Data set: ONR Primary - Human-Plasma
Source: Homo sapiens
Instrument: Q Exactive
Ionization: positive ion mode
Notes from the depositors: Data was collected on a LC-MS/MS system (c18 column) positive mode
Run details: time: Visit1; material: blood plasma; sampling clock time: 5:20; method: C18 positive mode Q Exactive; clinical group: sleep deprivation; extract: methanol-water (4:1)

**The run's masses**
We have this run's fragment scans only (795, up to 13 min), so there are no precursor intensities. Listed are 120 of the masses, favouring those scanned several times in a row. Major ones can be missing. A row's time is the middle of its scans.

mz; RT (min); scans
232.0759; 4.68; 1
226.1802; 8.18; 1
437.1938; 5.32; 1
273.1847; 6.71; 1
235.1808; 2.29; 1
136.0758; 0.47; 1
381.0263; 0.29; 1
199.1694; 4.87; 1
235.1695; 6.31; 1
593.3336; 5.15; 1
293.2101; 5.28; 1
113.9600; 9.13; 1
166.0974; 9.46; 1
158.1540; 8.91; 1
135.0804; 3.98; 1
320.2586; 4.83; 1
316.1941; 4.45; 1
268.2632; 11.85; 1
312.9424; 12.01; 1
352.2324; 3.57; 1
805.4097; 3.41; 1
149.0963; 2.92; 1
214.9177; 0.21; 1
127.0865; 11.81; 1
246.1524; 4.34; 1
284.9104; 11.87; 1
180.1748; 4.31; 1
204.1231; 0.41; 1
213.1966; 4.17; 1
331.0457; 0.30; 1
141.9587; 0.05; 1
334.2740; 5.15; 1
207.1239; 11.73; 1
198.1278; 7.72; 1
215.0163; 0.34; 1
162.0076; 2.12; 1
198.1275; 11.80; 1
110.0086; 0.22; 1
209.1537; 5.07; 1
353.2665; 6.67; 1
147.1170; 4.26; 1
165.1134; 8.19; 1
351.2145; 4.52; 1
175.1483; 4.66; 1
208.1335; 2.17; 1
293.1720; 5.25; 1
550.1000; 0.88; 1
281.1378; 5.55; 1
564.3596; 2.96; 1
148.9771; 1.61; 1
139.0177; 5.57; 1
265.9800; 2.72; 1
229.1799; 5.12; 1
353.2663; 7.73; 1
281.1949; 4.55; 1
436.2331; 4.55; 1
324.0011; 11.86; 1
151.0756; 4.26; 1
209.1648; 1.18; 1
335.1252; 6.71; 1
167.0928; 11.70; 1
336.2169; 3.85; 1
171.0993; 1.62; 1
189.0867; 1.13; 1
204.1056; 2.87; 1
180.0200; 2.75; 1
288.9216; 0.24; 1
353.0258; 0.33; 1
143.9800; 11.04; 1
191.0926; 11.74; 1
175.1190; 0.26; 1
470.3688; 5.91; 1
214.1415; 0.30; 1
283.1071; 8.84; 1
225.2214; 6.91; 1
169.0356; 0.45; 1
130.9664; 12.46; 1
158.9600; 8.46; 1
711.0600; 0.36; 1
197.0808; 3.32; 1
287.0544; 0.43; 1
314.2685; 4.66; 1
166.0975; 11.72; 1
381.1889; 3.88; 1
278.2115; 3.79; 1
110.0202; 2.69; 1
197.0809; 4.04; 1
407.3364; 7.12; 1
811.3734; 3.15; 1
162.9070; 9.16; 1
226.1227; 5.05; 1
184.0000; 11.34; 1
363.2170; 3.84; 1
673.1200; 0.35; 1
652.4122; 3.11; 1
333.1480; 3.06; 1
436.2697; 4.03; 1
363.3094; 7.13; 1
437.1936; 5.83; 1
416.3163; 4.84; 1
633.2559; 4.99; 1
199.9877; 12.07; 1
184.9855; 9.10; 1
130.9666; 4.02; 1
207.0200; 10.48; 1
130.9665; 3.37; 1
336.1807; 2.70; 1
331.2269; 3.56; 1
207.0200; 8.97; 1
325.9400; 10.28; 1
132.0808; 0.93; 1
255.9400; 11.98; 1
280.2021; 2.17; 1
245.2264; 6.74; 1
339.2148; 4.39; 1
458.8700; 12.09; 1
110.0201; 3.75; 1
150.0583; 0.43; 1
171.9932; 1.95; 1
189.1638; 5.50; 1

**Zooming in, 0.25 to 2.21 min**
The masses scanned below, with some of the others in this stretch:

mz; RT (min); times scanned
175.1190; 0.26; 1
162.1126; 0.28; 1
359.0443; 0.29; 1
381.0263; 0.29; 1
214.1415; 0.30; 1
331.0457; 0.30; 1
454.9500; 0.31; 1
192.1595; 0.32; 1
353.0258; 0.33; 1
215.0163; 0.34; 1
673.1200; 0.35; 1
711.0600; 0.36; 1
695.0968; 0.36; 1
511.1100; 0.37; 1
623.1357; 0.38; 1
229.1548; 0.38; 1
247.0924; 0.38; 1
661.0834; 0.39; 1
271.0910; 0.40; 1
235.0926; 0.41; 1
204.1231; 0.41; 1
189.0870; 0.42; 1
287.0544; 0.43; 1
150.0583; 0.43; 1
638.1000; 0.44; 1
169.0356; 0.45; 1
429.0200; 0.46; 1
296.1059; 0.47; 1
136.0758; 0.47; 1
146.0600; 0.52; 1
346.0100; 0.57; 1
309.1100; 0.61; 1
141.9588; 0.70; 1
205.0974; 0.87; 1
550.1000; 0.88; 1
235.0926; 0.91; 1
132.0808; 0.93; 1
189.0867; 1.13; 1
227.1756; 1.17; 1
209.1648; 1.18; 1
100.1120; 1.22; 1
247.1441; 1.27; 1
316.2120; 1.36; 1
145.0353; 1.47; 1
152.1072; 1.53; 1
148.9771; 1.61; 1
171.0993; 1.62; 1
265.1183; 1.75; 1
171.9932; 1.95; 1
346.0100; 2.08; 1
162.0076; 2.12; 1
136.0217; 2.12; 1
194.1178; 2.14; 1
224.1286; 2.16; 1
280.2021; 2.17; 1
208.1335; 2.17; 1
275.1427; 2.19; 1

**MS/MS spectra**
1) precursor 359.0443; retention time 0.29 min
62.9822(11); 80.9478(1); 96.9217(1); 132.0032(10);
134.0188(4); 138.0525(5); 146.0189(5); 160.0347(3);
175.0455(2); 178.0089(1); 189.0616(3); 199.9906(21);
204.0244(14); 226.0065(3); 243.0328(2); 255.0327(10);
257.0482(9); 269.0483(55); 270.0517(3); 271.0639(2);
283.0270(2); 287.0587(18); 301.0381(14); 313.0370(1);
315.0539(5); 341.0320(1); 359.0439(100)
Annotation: Ranked ion formulas (unconfirmed): C15H11N4O5S+ 0.50. If right, neutral C15H10N4O5S, [M+H]+. Assuming C15H11N4O5S+: assigned product ions: 315.0539 C14H11N4O3S+, 301.0381 C13H9N4O3S+, 287.0587 C13H11N4O2S+, 269.0483 C13H9N4OS+, 257.0482 C12H9N4OS+, 146.0189 C3H4N3O4+.

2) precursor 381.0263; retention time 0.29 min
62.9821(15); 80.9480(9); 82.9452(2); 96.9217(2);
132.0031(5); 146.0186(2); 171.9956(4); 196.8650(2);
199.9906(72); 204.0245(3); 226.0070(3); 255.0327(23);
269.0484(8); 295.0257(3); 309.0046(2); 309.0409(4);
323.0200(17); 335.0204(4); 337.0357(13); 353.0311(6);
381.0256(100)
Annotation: Best ion formula, uncertain: C14H10ClF4N2O4+.
Fragment ions: 255.0327 = C11H9ClFN2O2+ | 269.0484 = C12H9F2NO4+• | 309.0409 = C12H10ClF4N2O+ (C2O3 lost) | 323.0200 = C12H8ClF4N2O2+ (C2H2O2 lost) | 335.0204 = C13H8ClF4N2O2+ (CH2O2 lost) | 337.0357 = C13H10ClF4N2O2+ (CO2 lost) | 353.0311 = C13H10ClF4N2O3+ (CO lost) | 381.0256 = precursor
Ranked candidates for C14H9ClF4N2O4 [M+H]+: 0.23 flufenpyr, Cc1c(C(F)(F)F)cnn(-c2cc(OCC(=O)O)c(Cl)cc2F)c1=O | 0.77 something else

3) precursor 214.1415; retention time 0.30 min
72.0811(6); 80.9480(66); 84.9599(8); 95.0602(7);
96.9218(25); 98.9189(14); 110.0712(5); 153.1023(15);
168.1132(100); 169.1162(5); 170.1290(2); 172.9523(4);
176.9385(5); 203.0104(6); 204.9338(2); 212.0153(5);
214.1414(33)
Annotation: The ion is C9H21NNaO3+. Another ion of the same compound would help confirm this.

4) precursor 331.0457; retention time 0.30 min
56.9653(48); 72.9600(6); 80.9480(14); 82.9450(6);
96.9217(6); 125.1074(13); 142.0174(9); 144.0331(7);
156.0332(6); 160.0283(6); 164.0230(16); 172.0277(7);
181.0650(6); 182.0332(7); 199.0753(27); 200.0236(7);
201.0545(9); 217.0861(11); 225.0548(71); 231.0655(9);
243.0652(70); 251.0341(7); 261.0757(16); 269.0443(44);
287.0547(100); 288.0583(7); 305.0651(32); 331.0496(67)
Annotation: Neutral losses: CO2 to 287.0547. By mass alone: 125.1074 C7H13N2+.

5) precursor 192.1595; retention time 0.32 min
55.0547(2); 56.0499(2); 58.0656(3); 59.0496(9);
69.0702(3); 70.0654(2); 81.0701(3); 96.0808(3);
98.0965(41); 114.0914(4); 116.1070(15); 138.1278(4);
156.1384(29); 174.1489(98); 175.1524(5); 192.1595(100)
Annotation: C9H21NO3, seen as [M+H]+. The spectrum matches Triisopropanolamine, CC(O)CN(CC(C)O)CC(C)O (MSI level 2).
Fragment ions: 59.0496 = C3H7O+ | 81.0701 = C6H9+ | 96.0808 = C6H10N+ | 98.0965 = C6H12N+ | 114.0914 = C6H12NO+ | 116.1070 = C6H14NO+ (C3H8O2 lost) | 138.1278 = C9H16N+ (3 H2O lost) | 156.1384 = C9H18NO+ (2 H2O lost) | 174.1489 = C9H20NO2+ (H2O lost) | 192.1595 = precursor

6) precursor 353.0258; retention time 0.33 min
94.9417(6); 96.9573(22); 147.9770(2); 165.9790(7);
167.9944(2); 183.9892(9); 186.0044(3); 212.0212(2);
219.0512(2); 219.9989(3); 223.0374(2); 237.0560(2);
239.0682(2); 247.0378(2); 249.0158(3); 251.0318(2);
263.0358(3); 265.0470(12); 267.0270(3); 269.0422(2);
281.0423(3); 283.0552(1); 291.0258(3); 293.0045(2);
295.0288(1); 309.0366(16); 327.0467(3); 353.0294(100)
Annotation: Probably not a sample metabolite as such: calcium adduct ion, CaC10H14N2O8Na+.

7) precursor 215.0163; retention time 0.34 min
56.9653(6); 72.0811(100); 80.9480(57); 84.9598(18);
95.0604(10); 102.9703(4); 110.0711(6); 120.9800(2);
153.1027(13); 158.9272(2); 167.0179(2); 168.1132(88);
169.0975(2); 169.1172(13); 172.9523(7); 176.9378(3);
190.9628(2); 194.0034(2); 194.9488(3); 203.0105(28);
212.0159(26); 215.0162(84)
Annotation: Unassigned.

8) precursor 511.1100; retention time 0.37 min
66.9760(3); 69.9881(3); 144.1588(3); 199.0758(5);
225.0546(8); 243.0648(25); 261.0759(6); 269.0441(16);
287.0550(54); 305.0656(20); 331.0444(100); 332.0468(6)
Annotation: Ranked ion formulas (unconfirmed): C22H23O14+ 0.48.

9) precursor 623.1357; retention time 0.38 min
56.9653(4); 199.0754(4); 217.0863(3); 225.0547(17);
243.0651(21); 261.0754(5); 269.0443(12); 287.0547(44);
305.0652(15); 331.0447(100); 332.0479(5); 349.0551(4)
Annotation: Ranked ion formulas (unconfirmed): C29H28NaO14+ 0.22.

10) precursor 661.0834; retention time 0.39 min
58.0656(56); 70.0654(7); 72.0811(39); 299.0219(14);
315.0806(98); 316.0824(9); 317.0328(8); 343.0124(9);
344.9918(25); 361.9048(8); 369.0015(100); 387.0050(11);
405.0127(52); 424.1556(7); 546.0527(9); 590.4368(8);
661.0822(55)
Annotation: By mass alone: 72.0811 C4H10N+, 70.0654 C4H8N+, 58.0656 C3H8N+.

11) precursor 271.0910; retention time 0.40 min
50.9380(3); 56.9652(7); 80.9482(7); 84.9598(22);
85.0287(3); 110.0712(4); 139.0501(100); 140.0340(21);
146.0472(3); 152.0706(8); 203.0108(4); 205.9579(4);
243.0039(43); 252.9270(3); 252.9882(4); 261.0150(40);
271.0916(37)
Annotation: By mass alone: 152.0706 C8H10NO2+, 140.0340 C6H6NO3+, 139.0501 C6H7N2O2+.

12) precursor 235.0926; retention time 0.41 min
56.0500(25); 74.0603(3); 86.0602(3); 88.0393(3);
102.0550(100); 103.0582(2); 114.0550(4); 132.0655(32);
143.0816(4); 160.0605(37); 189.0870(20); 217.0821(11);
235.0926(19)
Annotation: [M+H]+ of C8H14N2O6, probably Ethylenediaminetriacetic acid, O=C(O)CNCCN(CC(=O)O)CC(=O)O. Likely class: Carboxylic acids and derivatives.
Fragment ions: 56.0500 = C3H6N+ | 102.0550 = C4H8NO2+ (*CCNCC(=O)O) | 132.0655 = C5H10NO3+ | 160.0605 = C6H10NO4+ (*CCN(CC(=O)O)CC(=O)O) | 189.0870 = C7H13N2O4+ (CH2O2 lost) | 217.0821 = C8H13N2O5+ (H2O lost) | 235.0926 = precursor
Ranked candidates for C8H14N2O6 [M+H]+: 0.71 Ethylenediaminetriacetic acid, O=C(O)CNCCN(CC(=O)O)CC(=O)O | 0.29 something else

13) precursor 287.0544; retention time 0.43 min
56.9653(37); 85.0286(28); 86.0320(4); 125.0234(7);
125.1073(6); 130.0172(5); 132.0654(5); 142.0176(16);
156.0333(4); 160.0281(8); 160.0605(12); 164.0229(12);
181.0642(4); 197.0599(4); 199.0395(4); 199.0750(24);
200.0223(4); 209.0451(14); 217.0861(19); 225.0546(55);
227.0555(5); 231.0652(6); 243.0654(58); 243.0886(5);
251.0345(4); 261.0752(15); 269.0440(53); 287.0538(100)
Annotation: Ranked ion formulas (unconfirmed): C10H12ClN4O4+ 0.40. Neutral losses: H2O to 269.0440, CO2 to 243.0654. By mass alone: 160.0605 C6H10NO4+, 132.0654 C5H10NO3+, 125.0234 C6H5O3+, 85.0286 C4H5O2+.

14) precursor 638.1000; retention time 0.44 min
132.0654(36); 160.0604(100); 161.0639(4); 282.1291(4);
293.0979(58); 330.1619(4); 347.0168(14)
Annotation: Ranked ion formulas (unconfirmed): C18H30N3O18P2+ 0.10. By mass alone: 132.0654 C5H10NO3+.

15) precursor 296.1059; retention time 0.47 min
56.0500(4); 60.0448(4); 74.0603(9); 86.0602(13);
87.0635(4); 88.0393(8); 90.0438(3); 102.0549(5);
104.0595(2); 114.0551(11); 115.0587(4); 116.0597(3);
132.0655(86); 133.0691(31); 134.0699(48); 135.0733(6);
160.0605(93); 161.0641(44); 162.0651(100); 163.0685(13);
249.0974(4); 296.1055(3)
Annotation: By mass alone: 132.0655 C5H10NO3+, 114.0551 C5H8NO2+, 102.0549 C4H8NO2+, 88.0393 C3H6NO2+, 86.0602 C4H8NO+, 74.0603 C3H8NO+.

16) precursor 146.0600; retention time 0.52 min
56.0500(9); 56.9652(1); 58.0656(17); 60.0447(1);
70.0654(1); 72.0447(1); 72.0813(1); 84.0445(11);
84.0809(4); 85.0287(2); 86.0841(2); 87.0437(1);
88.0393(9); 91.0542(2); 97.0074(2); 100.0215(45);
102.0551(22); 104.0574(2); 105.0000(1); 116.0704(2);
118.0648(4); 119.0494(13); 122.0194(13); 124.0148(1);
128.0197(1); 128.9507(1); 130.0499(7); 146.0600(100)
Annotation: Best ion formula, uncertain: C9H8NO+. May be an in-source fragment.

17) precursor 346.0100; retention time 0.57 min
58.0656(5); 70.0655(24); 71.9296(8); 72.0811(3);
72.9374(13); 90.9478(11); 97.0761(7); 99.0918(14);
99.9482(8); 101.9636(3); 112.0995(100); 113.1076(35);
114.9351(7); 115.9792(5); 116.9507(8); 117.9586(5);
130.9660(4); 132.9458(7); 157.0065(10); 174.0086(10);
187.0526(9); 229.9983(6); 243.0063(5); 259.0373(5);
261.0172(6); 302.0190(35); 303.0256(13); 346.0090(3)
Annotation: Probably not a sample metabolite as such: iron adduct ion, FeC10H14N2O8+.

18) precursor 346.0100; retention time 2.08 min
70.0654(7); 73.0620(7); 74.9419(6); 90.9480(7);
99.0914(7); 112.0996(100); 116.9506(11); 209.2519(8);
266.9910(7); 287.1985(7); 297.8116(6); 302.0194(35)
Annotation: Neutral losses: CO2 to 302.0194. By mass alone: 99.0914 C5H11N2+, 70.0654 C4H8N+.

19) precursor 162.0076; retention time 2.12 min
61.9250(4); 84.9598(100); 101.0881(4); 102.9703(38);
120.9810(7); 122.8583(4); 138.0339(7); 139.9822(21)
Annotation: Reads as inorganic or metal-containing ion.

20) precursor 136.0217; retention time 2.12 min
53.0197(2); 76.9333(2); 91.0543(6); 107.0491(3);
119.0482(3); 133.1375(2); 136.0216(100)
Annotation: Reads as inorganic or metal-containing ion. A better scan would help confirm this.

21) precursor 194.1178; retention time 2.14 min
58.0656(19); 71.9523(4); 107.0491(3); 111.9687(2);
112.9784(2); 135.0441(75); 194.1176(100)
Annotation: Tentatively (4-carboxyphenyl)methyl-trimethylazanium, C[N+](C)(C)Cc1ccc(C(=O)O)cc1 or a related isomer (C11H16NO2, [M]+).
Fragment ions: 58.0656 = C3H8N+ | 107.0491 = C7H7O+ (C4H9NO lost) | 135.0441 = C8H7O2+ (C3H9N lost) | 194.1176 = precursor
Ranked candidates for C11H16NO2 [M]+: 0.40 (4-carboxyphenyl)methyl-trimethylazanium, C[N+](C)(C)Cc1ccc(C(=O)O)cc1 | 0.06 (3-carboxyphenyl)methyl-trimethylazanium, C[N+](C)(C)Cc1cccc(C(=O)O)c1 | 0.54 something else

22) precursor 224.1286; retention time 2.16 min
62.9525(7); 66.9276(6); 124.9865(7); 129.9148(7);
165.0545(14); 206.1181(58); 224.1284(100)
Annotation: The ion is C12H18NO3+.
Fragment ions: 165.0545 = C9H9O3+ (C3H9N lost) | 206.1181 = C12H16NO2+ (H2O lost) | 224.1284 = precursor

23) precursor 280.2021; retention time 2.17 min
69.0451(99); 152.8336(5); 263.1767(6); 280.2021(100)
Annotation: The ion is C15H26N3O2+.
Fragment ions: 69.0451 = C3H5N2+ | 280.2021 = precursor

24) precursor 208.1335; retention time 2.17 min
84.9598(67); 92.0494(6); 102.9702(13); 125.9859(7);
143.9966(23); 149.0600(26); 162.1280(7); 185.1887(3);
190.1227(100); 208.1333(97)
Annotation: The ion is C12H18NO2+. A better scan would help confirm this.
Fragment ions: 92.0494 = C6H6N+ | 149.0600 = C9H9O2+ (C3H9N lost) | 162.1280 = C11H16N+ (CH2O2 lost) | 190.1227 = C12H16NO+ (H2O lost) | 208.1333 = precursor

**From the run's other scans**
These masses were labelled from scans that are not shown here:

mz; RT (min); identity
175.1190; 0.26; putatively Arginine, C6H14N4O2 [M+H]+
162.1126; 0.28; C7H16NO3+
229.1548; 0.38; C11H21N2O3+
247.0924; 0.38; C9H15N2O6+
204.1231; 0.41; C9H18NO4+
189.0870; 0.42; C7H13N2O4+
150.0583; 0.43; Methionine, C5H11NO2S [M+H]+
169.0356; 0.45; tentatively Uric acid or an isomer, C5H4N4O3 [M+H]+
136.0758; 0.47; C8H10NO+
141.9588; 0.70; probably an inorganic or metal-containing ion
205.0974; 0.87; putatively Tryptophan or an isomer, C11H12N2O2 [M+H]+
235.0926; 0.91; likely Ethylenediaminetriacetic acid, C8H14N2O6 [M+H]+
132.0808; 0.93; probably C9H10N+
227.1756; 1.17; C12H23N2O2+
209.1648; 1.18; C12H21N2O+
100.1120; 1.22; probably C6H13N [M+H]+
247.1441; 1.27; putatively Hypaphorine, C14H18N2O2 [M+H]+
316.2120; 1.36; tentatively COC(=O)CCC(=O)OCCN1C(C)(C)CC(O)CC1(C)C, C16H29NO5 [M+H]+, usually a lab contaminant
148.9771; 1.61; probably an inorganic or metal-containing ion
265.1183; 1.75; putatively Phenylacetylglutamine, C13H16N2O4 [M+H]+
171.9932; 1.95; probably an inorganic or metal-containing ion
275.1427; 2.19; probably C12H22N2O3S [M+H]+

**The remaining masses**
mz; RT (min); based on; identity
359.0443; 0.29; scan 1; no label
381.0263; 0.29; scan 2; tentatively C14H10ClF4N2O4+
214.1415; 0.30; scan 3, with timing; probably [M+Na]+ of the molecule that gives 192.1595 (putatively Triisopropanolamine), usually a lab contaminant
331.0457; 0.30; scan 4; no label
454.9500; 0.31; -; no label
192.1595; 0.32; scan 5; putatively Triisopropanolamine, C9H21NO3 [M+H]+, usually a lab contaminant
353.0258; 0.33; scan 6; probably a calcium adduct ion
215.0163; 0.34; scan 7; no label
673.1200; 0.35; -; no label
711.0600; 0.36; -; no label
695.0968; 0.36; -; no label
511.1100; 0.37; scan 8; no label
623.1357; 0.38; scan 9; no label
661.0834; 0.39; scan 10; no label
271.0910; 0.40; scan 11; no label
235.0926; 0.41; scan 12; likely Ethylenediaminetriacetic acid, C8H14N2O6 [M+H]+
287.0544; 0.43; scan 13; no label
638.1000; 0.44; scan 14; no label
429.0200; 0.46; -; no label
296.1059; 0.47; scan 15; no label
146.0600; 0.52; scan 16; tentatively C9H8NO+
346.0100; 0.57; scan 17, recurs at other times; probably an iron adduct ion (perhaps background, or a peak's tail)
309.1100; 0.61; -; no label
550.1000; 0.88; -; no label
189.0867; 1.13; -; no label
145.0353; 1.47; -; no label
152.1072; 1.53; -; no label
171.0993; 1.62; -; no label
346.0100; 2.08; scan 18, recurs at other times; no label (perhaps background, or a peak's tail)
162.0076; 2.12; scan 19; probably an inorganic or metal-containing ion
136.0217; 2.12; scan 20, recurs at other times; probably an inorganic or metal-containing ion (perhaps background, or a peak's tail)
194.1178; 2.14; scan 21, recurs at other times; tentatively (4-carboxyphenyl)methyl-trimethylazanium or an isomer, C11H16NO2 [M]+, usually a lab contaminant (perhaps background, or a peak's tail)
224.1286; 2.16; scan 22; C12H18NO3+
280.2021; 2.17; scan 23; C15H26N3O2+
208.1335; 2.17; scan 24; probably C12H18NO2+

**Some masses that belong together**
- At 0.32 min, 2 masses probably come from one molecule, putatively Triisopropanolamine (C9H21NO3), usually a lab contaminant: 192.1595 [M+H]+ and 214.1415 [M+Na]+.